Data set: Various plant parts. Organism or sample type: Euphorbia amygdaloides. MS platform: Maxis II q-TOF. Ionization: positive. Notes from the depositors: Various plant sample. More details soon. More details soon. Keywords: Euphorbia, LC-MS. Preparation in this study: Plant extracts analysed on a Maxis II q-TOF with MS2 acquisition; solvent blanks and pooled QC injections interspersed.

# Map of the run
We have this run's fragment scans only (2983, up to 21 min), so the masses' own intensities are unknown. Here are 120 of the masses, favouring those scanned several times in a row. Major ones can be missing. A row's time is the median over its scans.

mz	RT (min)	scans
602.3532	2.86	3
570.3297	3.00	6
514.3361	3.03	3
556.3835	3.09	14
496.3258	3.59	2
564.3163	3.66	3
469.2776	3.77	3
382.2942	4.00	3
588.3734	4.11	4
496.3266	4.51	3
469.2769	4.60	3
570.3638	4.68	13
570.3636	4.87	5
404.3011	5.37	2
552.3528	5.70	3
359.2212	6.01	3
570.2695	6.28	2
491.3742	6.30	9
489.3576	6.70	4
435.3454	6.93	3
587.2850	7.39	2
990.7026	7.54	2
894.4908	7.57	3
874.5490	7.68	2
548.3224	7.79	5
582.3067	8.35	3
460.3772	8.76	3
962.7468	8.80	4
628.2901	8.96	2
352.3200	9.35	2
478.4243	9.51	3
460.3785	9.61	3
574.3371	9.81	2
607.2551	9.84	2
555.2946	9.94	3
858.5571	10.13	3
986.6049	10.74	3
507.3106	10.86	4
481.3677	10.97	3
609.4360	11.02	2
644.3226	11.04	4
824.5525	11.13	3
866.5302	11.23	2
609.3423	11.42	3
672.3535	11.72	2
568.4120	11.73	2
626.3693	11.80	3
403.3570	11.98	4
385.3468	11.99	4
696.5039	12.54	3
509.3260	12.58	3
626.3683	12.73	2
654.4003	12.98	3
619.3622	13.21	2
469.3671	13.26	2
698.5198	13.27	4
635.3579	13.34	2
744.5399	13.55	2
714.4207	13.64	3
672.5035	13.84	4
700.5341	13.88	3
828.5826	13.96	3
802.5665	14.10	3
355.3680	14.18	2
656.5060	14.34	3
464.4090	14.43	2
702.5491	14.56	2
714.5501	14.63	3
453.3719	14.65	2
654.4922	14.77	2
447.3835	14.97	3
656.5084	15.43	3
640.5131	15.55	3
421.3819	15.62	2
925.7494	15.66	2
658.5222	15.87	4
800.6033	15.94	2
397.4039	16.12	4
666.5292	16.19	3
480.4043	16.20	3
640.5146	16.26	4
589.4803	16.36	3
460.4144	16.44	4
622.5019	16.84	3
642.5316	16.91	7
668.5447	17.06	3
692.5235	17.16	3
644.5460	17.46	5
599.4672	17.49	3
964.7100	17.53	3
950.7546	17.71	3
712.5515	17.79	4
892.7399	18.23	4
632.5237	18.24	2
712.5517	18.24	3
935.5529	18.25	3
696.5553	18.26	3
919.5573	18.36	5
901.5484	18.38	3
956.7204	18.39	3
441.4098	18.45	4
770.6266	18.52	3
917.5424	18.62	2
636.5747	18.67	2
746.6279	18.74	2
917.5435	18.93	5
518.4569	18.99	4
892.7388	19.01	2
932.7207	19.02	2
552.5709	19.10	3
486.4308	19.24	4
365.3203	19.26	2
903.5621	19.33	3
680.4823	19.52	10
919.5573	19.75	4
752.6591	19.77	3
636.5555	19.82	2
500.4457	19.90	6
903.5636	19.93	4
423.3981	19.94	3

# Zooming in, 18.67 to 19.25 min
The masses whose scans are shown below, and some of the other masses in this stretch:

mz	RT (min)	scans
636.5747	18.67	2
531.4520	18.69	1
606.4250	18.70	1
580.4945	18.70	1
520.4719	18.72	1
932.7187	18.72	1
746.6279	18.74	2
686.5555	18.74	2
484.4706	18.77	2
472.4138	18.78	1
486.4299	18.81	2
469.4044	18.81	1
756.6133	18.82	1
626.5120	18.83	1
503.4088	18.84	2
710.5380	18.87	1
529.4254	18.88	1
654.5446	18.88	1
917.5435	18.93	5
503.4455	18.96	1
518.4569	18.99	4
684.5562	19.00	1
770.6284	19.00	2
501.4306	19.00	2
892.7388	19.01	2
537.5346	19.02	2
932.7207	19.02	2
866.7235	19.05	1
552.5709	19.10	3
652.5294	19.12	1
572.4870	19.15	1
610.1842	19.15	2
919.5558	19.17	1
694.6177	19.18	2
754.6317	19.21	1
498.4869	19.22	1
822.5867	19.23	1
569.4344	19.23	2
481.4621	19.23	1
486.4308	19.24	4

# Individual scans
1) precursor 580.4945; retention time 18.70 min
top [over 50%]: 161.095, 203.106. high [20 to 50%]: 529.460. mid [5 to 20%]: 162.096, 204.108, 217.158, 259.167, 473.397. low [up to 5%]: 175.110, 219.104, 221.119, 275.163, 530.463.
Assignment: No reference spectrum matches. Ranked ion formulas (unconfirmed): C35H66NO5+ 0.31.

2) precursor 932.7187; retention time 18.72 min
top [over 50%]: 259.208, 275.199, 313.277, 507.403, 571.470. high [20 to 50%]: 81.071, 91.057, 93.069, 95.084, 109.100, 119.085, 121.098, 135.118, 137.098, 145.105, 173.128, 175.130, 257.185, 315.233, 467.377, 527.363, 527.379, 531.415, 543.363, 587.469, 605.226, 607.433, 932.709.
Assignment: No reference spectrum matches. Formula: undetermined. Fragments with one fitting formula: 119.085 C9H11+, 93.069 C7H9+.

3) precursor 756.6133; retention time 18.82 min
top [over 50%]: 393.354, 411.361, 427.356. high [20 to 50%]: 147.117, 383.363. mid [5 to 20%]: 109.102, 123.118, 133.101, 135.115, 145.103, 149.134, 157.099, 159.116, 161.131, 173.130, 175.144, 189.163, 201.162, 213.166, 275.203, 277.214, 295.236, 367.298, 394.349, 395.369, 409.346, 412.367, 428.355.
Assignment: Best ion formula, uncertain: C47H82NO6+.

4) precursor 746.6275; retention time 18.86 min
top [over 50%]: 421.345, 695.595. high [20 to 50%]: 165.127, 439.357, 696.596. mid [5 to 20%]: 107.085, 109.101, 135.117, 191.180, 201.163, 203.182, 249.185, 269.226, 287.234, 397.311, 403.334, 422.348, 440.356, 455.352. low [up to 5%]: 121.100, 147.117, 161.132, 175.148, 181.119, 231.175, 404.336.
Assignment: Composition C46H84NO6+; not identified further. A better scan would help confirm this.

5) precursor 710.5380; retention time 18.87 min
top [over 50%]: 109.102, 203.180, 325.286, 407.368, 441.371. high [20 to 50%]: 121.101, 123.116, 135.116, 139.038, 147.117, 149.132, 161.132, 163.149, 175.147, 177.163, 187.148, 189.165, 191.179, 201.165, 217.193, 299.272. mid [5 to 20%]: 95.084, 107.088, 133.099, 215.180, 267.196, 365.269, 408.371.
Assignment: Best ion formula, uncertain: C44H72NO6+.
Annotated peaks:
  441.371: C30H49O2+
  365.269: C25H35NO+•
  325.286: C24H37+
  299.272: C22H35+
  267.196: C19H25N+•
  217.193: C16H25+
  191.179: C14H23+
  177.163: C13H21+
  175.147: C13H19+
  149.132: C11H17+
  147.117: C11H15+
  139.038: C7H7O3+
  135.116: C10H15+
  123.116: C9H15+

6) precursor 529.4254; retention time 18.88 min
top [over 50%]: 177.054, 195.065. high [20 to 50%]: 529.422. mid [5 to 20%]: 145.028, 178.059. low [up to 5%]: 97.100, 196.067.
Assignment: Best ion formula, uncertain: C34H57O4+. A better scan would help confirm this.
Annotated peaks:
  529.422: C34H57O4+ (precursor)
  195.065: C10H11O4+
  177.054: C10H9O3+
  145.028: C9H5O2+

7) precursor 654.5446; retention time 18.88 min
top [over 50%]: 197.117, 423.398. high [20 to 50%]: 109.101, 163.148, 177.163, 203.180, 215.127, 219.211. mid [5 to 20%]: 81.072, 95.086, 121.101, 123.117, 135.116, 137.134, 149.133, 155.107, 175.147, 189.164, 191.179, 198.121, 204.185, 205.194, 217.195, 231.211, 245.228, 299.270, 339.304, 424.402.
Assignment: C42H72NO4+; most likely C42H68O4 as [M+NH4]+. No structure assigned.
Annotated peaks:
  423.398: C31H51+
  339.304: C25H39+
  299.270: C22H35+
  215.127: C11H19O4+
  205.194: C15H25+
  197.117: C11H17O3+
  191.179: C14H23+
  177.163: C13H21+
  175.147: C13H19+
  163.148: C12H19+
  155.107: C9H15O2+
  135.116: C10H15+
  123.117: C9H15+
  109.101: C8H13+
  95.086: C7H11+

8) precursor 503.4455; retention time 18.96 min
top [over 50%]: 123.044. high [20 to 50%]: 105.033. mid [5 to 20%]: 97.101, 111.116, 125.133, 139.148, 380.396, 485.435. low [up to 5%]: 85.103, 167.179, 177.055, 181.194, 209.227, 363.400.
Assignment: C33H59O3+; most likely C33H58O3 as [M+H]+. No structure assigned.

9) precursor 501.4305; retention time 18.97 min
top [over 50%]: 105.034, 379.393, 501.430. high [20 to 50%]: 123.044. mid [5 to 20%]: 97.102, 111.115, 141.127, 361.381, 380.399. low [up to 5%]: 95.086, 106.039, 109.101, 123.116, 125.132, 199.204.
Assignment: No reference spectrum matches. Formula: undetermined. Fragments with one fitting formula: 141.127 C9H17O+, 123.116 C9H15+.

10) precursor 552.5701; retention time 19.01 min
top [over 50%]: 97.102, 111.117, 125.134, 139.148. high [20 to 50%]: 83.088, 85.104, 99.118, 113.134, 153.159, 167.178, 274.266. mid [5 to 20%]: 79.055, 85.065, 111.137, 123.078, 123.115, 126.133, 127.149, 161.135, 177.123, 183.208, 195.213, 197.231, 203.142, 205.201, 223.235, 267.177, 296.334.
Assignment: Best ion formula, uncertain: C36H74NO2+.

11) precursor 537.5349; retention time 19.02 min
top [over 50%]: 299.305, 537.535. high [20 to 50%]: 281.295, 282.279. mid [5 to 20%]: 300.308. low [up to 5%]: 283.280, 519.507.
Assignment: [M+H]+ of C34H68N2O2; a weak lead is N-[2-(hexadecanoylamino)ethyl]hexadecanamide, CCCCCCCCCCCCCCCC(=O)NCCNC(=O)CCCCCCCCCCCCCCC or something close to it. Likely class: Fatty Acyls. A better scan would help confirm this.
Annotated peaks:
  537.535: C34H69N2O2+ (precursor)
  299.305: C18H39N2O+
  281.295: C18H37N2+

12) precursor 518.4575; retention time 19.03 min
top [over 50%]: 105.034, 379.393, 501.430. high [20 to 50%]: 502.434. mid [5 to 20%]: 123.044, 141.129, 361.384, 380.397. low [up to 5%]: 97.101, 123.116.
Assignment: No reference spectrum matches. Formula: undetermined. Neutral losses: NH3 to 501.430. Fragments with one fitting formula: 123.044 C7H7O2+.

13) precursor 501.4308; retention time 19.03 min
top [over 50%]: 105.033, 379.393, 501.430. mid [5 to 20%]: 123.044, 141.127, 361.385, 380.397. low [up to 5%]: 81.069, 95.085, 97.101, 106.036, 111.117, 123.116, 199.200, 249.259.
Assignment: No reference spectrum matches. Ranked ion formulas (unconfirmed): C33H57O3+ 0.48. Fragments with one fitting formula: 141.127 C9H17O+, 123.044 C7H7O2+, 97.101 C7H13+.

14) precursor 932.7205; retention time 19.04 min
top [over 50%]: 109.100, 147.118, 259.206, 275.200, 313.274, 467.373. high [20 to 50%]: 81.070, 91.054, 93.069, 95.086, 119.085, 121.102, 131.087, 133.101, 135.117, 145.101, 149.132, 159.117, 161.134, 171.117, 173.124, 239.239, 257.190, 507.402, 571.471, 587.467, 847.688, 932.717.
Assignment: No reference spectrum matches. Formula: undetermined. Fragments with one fitting formula: 159.117 C12H15+, 149.132 C11H17+, 135.117 C10H15+, 119.085 C9H11+, 109.100 C8H13+, 95.086 C7H11+, 93.069 C7H9+, 91.054 C7H7+. Often a marker: 91.054 (benzyl or tropylium); isomers are possible.

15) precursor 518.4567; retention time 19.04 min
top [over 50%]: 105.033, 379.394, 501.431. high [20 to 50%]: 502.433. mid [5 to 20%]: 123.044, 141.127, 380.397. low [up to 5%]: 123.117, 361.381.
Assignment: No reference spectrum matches. Formula: undetermined. Fragments with one fitting formula: 141.127 C9H17O+, 123.044 C7H7O2+.

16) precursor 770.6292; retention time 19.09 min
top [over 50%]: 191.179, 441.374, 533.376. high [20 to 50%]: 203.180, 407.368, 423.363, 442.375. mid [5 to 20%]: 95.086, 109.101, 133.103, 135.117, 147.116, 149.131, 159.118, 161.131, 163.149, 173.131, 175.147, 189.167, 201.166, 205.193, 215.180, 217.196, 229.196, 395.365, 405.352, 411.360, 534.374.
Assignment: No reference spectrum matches. Formula: undetermined. Fragments with one fitting formula: 173.131 C13H17+, 149.131 C11H17+, 147.116 C11H15+, 135.117 C10H15+, 109.101 C8H13+.

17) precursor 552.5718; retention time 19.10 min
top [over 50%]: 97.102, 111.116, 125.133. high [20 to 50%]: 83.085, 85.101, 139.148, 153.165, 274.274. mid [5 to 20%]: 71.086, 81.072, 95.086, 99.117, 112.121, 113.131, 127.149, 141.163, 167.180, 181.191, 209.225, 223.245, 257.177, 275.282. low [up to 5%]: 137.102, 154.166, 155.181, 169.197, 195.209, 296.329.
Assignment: Best ion formula, uncertain: C36H74NO2+. A better scan would help confirm this.
Annotated peaks:
  296.329: C20H42N+
  209.225: C15H29+
  195.209: C14H27+
  141.163: C10H21+
  139.148: C10H19+
  125.133: C9H17+
  111.116: C8H15+
  99.117: C7H15+
  97.102: C7H13+
  95.086: C7H11+
  85.101: C6H13+
  83.085: C6H11+

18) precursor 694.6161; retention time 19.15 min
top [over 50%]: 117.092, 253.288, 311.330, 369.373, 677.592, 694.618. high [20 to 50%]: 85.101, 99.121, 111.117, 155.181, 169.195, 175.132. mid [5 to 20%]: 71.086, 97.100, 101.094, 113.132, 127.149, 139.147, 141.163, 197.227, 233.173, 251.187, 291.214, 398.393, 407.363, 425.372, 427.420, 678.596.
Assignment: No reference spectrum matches. Formula: undetermined. Fragments with one fitting formula: 141.163 C10H21+, 139.147 C10H19+, 113.132 C8H17+, 111.117 C8H15+, 97.100 C7H13+, 85.101 C6H13+.

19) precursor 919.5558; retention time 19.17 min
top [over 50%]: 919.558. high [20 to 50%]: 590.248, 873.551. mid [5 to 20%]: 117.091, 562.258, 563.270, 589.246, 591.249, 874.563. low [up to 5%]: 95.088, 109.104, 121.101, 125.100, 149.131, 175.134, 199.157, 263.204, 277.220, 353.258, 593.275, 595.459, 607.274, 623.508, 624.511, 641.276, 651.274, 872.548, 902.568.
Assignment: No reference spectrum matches. Formula: undetermined.

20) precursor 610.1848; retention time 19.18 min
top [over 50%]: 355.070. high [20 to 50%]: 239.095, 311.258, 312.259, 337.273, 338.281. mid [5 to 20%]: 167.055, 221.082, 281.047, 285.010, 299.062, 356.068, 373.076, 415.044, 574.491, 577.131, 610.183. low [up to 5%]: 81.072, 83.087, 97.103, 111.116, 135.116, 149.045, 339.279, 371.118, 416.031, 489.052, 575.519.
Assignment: Likely siloxane background ion. A better scan would help confirm this.

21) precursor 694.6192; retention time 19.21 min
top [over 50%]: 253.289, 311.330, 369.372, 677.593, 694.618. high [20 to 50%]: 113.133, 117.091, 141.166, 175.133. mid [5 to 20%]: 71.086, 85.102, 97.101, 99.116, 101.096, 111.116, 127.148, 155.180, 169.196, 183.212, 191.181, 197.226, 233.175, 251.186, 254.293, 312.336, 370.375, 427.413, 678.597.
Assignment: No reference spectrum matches. Formula: undetermined. Neutral losses: NH3 to 677.593. Fragments with one fitting formula: 111.116 C8H15+, 99.116 C7H15+, 97.101 C7H13+.

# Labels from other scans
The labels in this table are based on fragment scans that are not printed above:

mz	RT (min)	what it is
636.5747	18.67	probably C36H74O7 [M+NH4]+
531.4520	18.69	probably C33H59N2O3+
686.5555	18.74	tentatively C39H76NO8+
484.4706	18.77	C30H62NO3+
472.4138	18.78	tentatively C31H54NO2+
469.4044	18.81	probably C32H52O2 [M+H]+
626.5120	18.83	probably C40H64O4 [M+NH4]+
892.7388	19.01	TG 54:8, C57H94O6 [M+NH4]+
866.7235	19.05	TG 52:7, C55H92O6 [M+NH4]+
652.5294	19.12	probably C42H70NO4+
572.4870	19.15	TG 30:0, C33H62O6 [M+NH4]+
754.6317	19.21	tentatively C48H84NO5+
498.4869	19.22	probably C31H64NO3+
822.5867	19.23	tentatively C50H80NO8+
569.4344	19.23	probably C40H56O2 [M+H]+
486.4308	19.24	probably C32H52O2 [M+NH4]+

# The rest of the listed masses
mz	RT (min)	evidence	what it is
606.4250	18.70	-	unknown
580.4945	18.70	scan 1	unknown
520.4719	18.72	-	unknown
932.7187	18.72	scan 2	unknown
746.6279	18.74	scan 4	probably C46H84NO6+
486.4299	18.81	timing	probably [M+NH4]+ of the molecule that gives 469.4044 (C32H52O2)
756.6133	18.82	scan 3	tentatively C47H82NO6+
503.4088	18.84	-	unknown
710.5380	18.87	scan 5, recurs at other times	tentatively C44H72NO6+ (perhaps background, or a peak's tail)
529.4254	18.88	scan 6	tentatively C34H57O4+
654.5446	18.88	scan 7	probably C42H68O4 [M+NH4]+
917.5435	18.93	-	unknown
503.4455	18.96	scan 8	probably C33H58O3 [M+H]+
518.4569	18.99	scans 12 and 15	unknown
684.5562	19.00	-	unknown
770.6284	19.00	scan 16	unknown
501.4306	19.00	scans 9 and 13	unknown
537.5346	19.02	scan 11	tentatively N-[2-(hexadecanoylamino)ethyl]hexadecanamide or an isomer, C34H68N2O2 [M+H]+, usually a lab contaminant
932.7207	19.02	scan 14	unknown
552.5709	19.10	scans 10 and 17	tentatively C36H74NO2+
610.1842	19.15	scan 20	probably a siloxane background ion
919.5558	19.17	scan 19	unknown
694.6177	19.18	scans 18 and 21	unknown
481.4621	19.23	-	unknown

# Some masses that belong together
- At 18.81 min, 2 masses probably come from one molecule, C32H52O2: 469.4044 [M+H]+ and 486.4299 [M+NH4]+.